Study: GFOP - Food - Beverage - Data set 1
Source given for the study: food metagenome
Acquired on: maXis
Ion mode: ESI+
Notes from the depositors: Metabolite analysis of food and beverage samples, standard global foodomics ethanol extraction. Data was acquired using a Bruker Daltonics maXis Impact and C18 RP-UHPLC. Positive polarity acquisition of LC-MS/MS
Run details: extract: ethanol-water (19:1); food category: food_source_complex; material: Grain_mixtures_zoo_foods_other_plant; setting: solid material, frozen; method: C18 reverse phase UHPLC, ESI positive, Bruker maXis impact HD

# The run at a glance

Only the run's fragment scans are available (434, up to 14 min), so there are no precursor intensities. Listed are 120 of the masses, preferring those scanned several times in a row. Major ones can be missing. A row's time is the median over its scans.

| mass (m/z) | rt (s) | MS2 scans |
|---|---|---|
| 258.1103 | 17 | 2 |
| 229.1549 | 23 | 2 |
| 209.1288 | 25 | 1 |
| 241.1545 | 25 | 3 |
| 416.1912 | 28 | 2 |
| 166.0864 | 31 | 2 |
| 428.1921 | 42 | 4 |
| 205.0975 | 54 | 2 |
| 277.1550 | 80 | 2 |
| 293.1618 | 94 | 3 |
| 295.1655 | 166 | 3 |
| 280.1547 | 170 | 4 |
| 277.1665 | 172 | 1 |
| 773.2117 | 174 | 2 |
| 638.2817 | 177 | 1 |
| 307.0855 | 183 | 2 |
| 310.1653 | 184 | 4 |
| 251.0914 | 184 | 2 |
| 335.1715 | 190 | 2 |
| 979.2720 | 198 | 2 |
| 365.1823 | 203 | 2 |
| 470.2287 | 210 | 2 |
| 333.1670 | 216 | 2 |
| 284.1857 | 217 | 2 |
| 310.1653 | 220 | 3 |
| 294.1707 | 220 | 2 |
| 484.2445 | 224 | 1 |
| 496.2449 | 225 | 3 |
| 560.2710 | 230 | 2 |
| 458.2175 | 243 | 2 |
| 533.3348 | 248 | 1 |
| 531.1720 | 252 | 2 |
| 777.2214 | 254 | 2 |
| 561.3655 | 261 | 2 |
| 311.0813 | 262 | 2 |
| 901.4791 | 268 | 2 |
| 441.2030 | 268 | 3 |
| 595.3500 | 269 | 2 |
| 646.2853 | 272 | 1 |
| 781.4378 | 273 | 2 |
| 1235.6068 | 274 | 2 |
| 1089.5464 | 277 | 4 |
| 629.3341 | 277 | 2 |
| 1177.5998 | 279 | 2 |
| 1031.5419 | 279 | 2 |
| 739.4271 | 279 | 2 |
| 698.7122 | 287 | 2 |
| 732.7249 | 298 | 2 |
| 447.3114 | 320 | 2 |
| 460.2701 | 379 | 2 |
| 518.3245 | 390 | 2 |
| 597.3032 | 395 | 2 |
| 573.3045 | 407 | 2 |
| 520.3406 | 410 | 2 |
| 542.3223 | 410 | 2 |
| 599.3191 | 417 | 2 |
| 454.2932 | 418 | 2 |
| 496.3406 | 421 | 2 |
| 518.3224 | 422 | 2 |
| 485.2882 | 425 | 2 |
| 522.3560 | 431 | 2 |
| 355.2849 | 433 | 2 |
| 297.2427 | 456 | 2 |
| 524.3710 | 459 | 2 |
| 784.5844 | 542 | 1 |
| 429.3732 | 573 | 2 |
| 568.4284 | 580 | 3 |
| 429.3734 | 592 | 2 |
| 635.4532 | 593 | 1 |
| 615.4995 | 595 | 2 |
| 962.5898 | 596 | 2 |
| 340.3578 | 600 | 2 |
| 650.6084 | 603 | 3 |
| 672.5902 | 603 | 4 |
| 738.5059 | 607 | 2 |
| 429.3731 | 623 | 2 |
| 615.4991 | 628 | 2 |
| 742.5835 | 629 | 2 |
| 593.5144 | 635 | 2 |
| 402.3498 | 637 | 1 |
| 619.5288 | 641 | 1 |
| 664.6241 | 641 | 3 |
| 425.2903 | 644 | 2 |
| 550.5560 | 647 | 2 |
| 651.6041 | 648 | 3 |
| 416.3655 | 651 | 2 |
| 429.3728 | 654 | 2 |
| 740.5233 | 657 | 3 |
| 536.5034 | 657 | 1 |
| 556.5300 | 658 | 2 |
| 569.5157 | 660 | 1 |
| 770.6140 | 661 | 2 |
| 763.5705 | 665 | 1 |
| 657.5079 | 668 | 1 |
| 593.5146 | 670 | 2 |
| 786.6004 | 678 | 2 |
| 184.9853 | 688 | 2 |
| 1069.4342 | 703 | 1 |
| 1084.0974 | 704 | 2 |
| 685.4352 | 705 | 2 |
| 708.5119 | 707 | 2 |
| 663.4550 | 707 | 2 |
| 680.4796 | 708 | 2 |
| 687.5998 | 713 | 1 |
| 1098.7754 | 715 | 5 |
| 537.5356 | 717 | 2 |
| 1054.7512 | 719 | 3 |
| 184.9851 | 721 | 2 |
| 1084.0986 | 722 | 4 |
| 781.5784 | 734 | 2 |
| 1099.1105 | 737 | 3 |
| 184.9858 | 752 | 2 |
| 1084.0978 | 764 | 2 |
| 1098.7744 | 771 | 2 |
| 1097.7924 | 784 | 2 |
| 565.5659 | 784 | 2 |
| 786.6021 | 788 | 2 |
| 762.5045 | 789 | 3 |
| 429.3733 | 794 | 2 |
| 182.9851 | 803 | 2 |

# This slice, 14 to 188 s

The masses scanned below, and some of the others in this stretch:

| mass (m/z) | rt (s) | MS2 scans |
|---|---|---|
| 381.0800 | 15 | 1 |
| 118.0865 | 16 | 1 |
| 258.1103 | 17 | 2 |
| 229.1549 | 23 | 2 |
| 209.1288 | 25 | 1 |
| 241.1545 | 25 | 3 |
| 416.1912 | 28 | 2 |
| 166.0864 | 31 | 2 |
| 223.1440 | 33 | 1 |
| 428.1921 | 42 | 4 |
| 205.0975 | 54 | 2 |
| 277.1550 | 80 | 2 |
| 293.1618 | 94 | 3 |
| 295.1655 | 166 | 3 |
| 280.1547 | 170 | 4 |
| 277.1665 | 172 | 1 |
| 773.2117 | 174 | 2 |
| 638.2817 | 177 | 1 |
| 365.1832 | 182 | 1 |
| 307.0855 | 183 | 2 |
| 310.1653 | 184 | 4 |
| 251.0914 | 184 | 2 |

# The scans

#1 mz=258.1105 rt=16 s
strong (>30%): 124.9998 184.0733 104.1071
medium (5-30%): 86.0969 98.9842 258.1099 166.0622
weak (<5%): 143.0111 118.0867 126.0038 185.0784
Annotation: Putatively Glycero-3-phosphocholine (C8H20NO6P, [M+H]+): C[N+](C)(C)CCOP(=O)([O-])OCC(O)CO.
Peak formulas, by exact mass: m/z 258.1099 precursor; m/z 184.0733 C5H15NO4P+ phosphocholine head group; m/z 166.0622 C5H13NO3P+ (*P(=O)([O-])OCC[N+](C)(C)C); m/z 124.9998 C2H6O4P+; m/z 104.1071 C5H14NO+ choline; m/z 98.9842 H4O4P+; m/z 86.0969 C5H12N+

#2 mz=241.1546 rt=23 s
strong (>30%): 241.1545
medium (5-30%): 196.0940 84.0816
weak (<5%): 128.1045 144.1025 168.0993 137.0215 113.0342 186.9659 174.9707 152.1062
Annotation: Ion formula probably C12H21N2O3+. A better scan would help confirm this.

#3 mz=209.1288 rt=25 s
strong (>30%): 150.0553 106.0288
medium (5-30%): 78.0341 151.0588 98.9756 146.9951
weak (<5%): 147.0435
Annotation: Composition C11H17N2O2+; not identified further.
Peak formulas, by exact mass: m/z 150.0553 C8H8NO2+ (loss of C3H9N); m/z 106.0288 C6H4NO+; m/z 78.0341 C5H4N+

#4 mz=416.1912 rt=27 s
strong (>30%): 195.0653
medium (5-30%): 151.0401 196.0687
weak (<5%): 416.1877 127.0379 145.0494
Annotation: C19H30NO9+; most likely C19H30NO9 as [M]+. No structure assigned.
Peak formulas, by exact mass: m/z 416.1877 precursor; m/z 195.0653 C10H11O4+; m/z 151.0401 C8H7O3+
Structure candidates for C19H30NO9 [M]+, most likely first: COc1cc(C(=O)OCC[N+](C)(C)C)ccc1OC1OC(CO)C(O)C(O)C1O (in silico): 0.21; something else: 0.79

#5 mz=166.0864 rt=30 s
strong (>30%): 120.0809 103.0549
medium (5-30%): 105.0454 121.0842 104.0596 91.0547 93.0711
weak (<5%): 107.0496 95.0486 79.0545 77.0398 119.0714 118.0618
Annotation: [M+H]+, C9H11NO2, NC(Cc1ccccc1)C(=O)O, Phenylalanine [level 2] A positional isomer or stereoisomer could give the same spectrum.
Peak formulas, by exact mass: m/z 120.0809 C8H10N+ phenylalanine immonium; m/z 107.0496 C7H7O+ (loss of C2H5NO); m/z 103.0549 C8H7+ (loss of CH5NO2); m/z 95.0486 C6H7O+ (loss of C3H5NO); m/z 91.0547 C7H7+ benzyl/tropylium; m/z 79.0545 C6H7+ (*c1ccccc1)

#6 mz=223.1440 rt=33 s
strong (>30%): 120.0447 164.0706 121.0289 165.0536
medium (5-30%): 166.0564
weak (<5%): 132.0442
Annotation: Composition C12H19N2O2+; not identified further.
Peak formulas, by exact mass: m/z 164.0706 C9H10NO2+ (loss of C3H9N); m/z 121.0289 C7H5O2+; m/z 120.0447 C7H6NO+

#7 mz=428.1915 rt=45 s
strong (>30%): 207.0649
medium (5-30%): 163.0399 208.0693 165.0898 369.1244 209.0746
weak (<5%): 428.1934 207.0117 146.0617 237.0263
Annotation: C20H30NO9+; most likely C20H30NO9 as [M]+. No structure assigned. Likely class: Cinnamic acids and derivatives.
Peak formulas, by exact mass: m/z 428.1934 precursor; m/z 207.0649 C11H11O4+; m/z 163.0399 C9H7O3+
Structure candidates for C20H30NO9 [M]+, most likely first: C[N+](C)(C)CCOC(=O)C=Cc1ccc(O)c(OC2OC(CO)C(O)C(O)C2O)c1 (in silico): 0.10; C[N+](C)(C)CCOC(=O)C=Cc1ccc(OC2OC(CO)C(O)C(O)C2O)c(O)c1 (in silico): 0.06; something else: 0.84

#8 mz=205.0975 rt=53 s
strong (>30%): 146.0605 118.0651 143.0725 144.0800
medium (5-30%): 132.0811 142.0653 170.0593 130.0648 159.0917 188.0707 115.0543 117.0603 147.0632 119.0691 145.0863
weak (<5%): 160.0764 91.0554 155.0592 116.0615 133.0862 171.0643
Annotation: C11H12N2O2, seen as [M+H]+. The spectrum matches Tryptophan, NC(Cc1c[nH]c2ccccc12)C(=O)O (MSI level 2). Isomers are not excluded.
Peak formulas, by exact mass: m/z 188.0707 C11H10NO2+ (loss of NH3); m/z 170.0593 C11H8NO+ (loss of H2O + NH3); m/z 159.0917 C10H11N2+ tryptophan immonium; m/z 146.0605 C9H8NO+ (loss of C2H5NO); m/z 144.0800 C10H10N+ (loss of CH3NO2); m/z 143.0725 C10H9N+•; m/z 142.0653 C10H8N+ (loss of CH5NO2); m/z 132.0811 C9H10N+ (*Cc1c[nH]c2ccccc12); m/z 130.0648 C9H8N+ indolylmethyl (quinolinium); m/z 118.0651 C8H8N+ (*c1c[nH]c2ccccc12); m/z 115.0543 C9H7+ (loss of C2H6N2O2)

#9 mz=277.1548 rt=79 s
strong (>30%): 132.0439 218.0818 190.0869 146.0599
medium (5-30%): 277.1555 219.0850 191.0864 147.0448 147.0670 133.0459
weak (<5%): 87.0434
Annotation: Ion formula probably C15H21N2O3+.
Peak formulas, by exact mass: m/z 277.1555 precursor; m/z 218.0818 C12H12NO3+ (loss of C3H9N); m/z 190.0869 C11H12NO2+ (loss of C4H9NO); m/z 147.0448 C9H7O2+; m/z 146.0599 C9H8NO+; m/z 132.0439 C8H6NO+; m/z 87.0434 C4H7O2+
Structure candidates for C15H21N2O3 [M]+, most likely first: C[N+](C)(C)CCOC(=O)CC1C(=O)Nc2ccccc21 (in silico): 0.13; something else: 0.87

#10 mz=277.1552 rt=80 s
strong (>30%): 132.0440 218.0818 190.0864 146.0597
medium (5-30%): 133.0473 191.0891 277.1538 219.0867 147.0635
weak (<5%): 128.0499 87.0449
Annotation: Ion formula probably C15H21N2O3+.
Peak formulas, by exact mass: m/z 277.1538 precursor; m/z 218.0818 C12H12NO3+ (loss of C3H9N); m/z 190.0864 C11H12NO2+ (loss of C4H9NO); m/z 146.0597 C9H8NO+; m/z 132.0440 C8H6NO+; m/z 128.0499 C9H6N+
Structure candidates for C15H21N2O3 [M]+, most likely first: C[N+](C)(C)CCOC(=O)CC1C(=O)Nc2ccccc21 (in silico): 0.13; something else: 0.87

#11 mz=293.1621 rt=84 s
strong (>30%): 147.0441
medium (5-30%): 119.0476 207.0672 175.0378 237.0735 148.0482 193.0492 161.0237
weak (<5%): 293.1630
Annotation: C14H21N4O3+; most likely C14H20N4O3 as [M+H]+. No structure assigned.
Peak formulas, by exact mass: m/z 293.1630 precursor; m/z 175.0378 C8H5N3O2+•; m/z 161.0237 C9H5O3+; m/z 147.0441 C9H7O2+; m/z 119.0476 C6H5N3+•
Structure candidates for C14H20N4O3 [M+H]+, most likely first: N=C(N)NCC(O)CCNC(=O)C=Cc1ccc(O)cc1: 0.24; NC(N)=NCCC(O)CNC(=O)C=Cc1ccc(O)cc1: 0.04; something else: 0.72

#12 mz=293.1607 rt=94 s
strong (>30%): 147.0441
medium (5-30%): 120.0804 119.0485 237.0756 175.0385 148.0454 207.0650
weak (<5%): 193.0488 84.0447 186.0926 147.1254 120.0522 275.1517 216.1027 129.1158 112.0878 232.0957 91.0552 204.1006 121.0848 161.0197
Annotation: C14H21N4O3+; most likely C14H20N4O3 as [M+H]+. No structure assigned. Likely class: Cinnamic acids and derivatives.
Peak formulas, by exact mass: m/z 175.0385 C10H7O3+; m/z 147.0441 C9H7O2+; m/z 120.0804 C8H10N+; m/z 119.0485 C8H7O+; m/z 84.0447 C4H6NO+
Structure candidates for C14H20N4O3 [M+H]+, most likely first: N=C(N)NCC(O)CCNC(=O)C=Cc1ccc(O)cc1: 0.24; NC(N)=NCCC(O)CNC(=O)C=Cc1ccc(O)cc1: 0.04; something else: 0.72

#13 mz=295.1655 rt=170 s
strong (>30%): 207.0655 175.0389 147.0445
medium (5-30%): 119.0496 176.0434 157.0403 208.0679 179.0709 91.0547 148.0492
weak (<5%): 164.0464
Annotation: [M+H]+ of C15H22N2O4, probably Sinapoylputrescine, COc1cc(C=CC(=O)NCCCCN)cc(OC)c1O.
Peak formulas, by exact mass: m/z 207.0655 C11H11O4+ (*C(=O)C=Cc1cc(OC)c(O)c(OC)c1); m/z 179.0709 C10H11O3+ (*C=Cc1cc(OC)c(O)c(OC)c1); m/z 157.0403 C9H5N2O+; m/z 147.0445 C9H7O2+ coumaroyl acylium; m/z 119.0496 C8H7O+; m/z 91.0547 C7H7+ benzyl/tropylium
Structure candidates for C15H22N2O4 [M+H]+, most likely first: Sinapoylputrescine, COc1cc(C=CC(=O)NCCCCN)cc(OC)c1O: 0.77; something else: 0.23

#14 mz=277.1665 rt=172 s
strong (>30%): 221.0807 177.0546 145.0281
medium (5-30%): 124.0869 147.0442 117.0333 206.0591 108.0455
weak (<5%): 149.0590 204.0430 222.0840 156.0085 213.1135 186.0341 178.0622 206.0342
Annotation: Composition C14H21N4O2+; not identified further. A better scan would help confirm this. Much of the strong signal is not assigned to this ion.

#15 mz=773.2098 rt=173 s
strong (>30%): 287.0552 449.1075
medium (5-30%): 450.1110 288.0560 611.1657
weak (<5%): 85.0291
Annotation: Composition C33H41O21+; not identified further.
Peak formulas, by exact mass: m/z 449.1075 C21H21O11+; m/z 287.0552 C15H11O6+

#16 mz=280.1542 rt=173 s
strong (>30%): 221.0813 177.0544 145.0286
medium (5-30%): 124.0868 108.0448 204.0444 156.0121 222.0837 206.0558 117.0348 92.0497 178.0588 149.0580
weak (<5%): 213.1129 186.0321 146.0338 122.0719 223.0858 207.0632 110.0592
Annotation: Ion formula probably C15H22NO4+. A better scan would help confirm this.
Peak formulas, by exact mass: m/z 221.0813 C12H13O4+ (loss of C3H9N); m/z 213.1129 C11H17O4+ (loss of C4H5N); m/z 177.0544 C10H9O3+; m/z 145.0286 C9H5O2+; m/z 108.0448 C6H6NO+; m/z 92.0497 C6H6N+

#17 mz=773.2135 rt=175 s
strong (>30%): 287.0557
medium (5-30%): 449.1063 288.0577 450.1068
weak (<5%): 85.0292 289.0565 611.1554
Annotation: Composition C33H41O21+; not identified further.
Peak formulas, by exact mass: m/z 287.0557 C15H11O6+

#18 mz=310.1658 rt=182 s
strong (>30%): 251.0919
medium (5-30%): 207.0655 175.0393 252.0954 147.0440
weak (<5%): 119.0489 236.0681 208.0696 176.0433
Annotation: [M]+, C16H24NO5, O(CC[N+](C)(C)C)C(=O)C=Cc1cc(OC)c(O)c(OC)c1, Sinapine [level 2] A positional isomer or stereoisomer could give the same spectrum.
Peak formulas, by exact mass: m/z 251.0919 C13H15O5+ (*CCOC(=O)C=Cc1cc(OC)c(O)c(OC)c1); m/z 207.0655 C11H11O4+ (*C(=O)C=Cc1cc(OC)c(O)c(OC)c1); m/z 147.0440 C9H7O2+ coumaroyl acylium; m/z 119.0489 C8H7O+

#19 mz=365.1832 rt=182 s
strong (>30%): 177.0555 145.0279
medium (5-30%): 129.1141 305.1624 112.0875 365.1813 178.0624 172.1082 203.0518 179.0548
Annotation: Precursor loses C2H4O2 to 305.1624. Fragments with one fitting formula: 172.1082 C7H14N3O2+.

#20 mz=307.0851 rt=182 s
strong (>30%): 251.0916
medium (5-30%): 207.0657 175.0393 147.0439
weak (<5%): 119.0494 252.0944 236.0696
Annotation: Likely metal adduct ion.

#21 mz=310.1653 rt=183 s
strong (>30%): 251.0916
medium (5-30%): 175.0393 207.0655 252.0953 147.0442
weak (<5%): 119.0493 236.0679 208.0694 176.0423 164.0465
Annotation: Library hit: Sinapine; C16H24NO5; [M]+; COc1cc(C=CC(=O)OCC[N+](C)(C)C)cc(OC)c1O.
Peak formulas, by exact mass: m/z 251.0916 C13H15O5+ (*CCOC(=O)C=Cc1cc(OC)c(O)c(OC)c1); m/z 207.0655 C11H11O4+ (*C(=O)C=Cc1cc(OC)c(O)c(OC)c1); m/z 147.0442 C9H7O2+ coumaroyl acylium; m/z 119.0493 C8H7O+

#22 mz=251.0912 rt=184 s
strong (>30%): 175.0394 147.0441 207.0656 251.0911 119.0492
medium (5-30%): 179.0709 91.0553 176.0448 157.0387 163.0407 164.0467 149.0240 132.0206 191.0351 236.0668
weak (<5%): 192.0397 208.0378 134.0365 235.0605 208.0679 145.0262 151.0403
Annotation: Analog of Sinapic acid (COc1cc(C=CC(=O)O)cc(OC)c1O); mass difference +26.0157, +C2H2. Formula C13H14O5, [M+H]+. Probably C2H2 more (two carbons and a double bond); the site is not known. The link is tentative.
Peak formulas, by exact mass: m/z 251.0911 precursor; m/z 207.0656 C11H11O4+ (loss of C2H4O); m/z 179.0709 C10H11O3+ (loss of C3H4O2); m/z 175.0394 C10H7O3+ (loss of C3H8O2); m/z 149.0240 C8H5O3+; m/z 147.0441 C9H7O2+; m/z 119.0492 C8H7O+

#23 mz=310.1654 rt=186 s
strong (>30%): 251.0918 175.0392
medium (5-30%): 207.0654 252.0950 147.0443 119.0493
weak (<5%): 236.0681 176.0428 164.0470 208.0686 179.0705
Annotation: [M]+, C16H24NO5, COc1cc(C=CC(=O)OCC[N+](C)(C)C)cc(OC)c1O, Sinapine [level 2].
Peak formulas, by exact mass: m/z 251.0918 C13H15O5+ (*CCOC(=O)C=Cc1cc(OC)c(O)c(OC)c1); m/z 207.0654 C11H11O4+ (*C(=O)C=Cc1cc(OC)c(O)c(OC)c1); m/z 179.0705 C10H11O3+ (*C=Cc1cc(OC)c(O)c(OC)c1); m/z 147.0443 C9H7O2+ coumaroyl acylium; m/z 119.0493 C8H7O+

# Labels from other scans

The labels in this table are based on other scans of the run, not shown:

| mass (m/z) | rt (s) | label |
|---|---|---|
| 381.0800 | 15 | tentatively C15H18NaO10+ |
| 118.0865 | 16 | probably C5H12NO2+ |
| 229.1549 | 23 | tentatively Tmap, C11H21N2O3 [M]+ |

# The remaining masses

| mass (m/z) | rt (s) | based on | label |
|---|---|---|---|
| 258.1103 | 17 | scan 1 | putatively Glycero-3-phosphocholine, C8H20NO6P [M+H]+ |
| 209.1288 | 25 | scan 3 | C11H17N2O2+ |
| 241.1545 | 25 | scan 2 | tentatively C12H21N2O3+ |
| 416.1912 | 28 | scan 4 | probably C19H30NO9 [M]+ |
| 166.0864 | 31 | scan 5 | putatively Phenylalanine, C9H11NO2 [M+H]+ |
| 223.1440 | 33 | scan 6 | C12H19N2O2+ |
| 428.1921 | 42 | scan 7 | probably C20H30NO9 [M]+ |
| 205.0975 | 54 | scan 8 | putatively Tryptophan, C11H12N2O2 [M+H]+ |
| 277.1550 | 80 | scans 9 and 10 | tentatively C15H21N2O3+ |
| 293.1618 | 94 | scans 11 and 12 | probably C14H20N4O3 [M+H]+ |
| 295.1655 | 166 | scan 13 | likely Sinapoylputrescine, C15H22N2O4 [M+H]+ |
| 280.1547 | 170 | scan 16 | tentatively C15H22NO4+ |
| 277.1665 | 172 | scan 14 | probably C14H21N4O2+ (the spectrum may be mixed) |
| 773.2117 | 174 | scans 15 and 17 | C33H41O21+ |
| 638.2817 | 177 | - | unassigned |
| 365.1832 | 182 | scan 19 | unassigned |
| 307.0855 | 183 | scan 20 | probably a metal adduct ion |
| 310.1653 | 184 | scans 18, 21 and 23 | putatively Sinapine, C16H24NO5 [M]+ |
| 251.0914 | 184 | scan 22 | probably C13H14O5 [M+H]+ |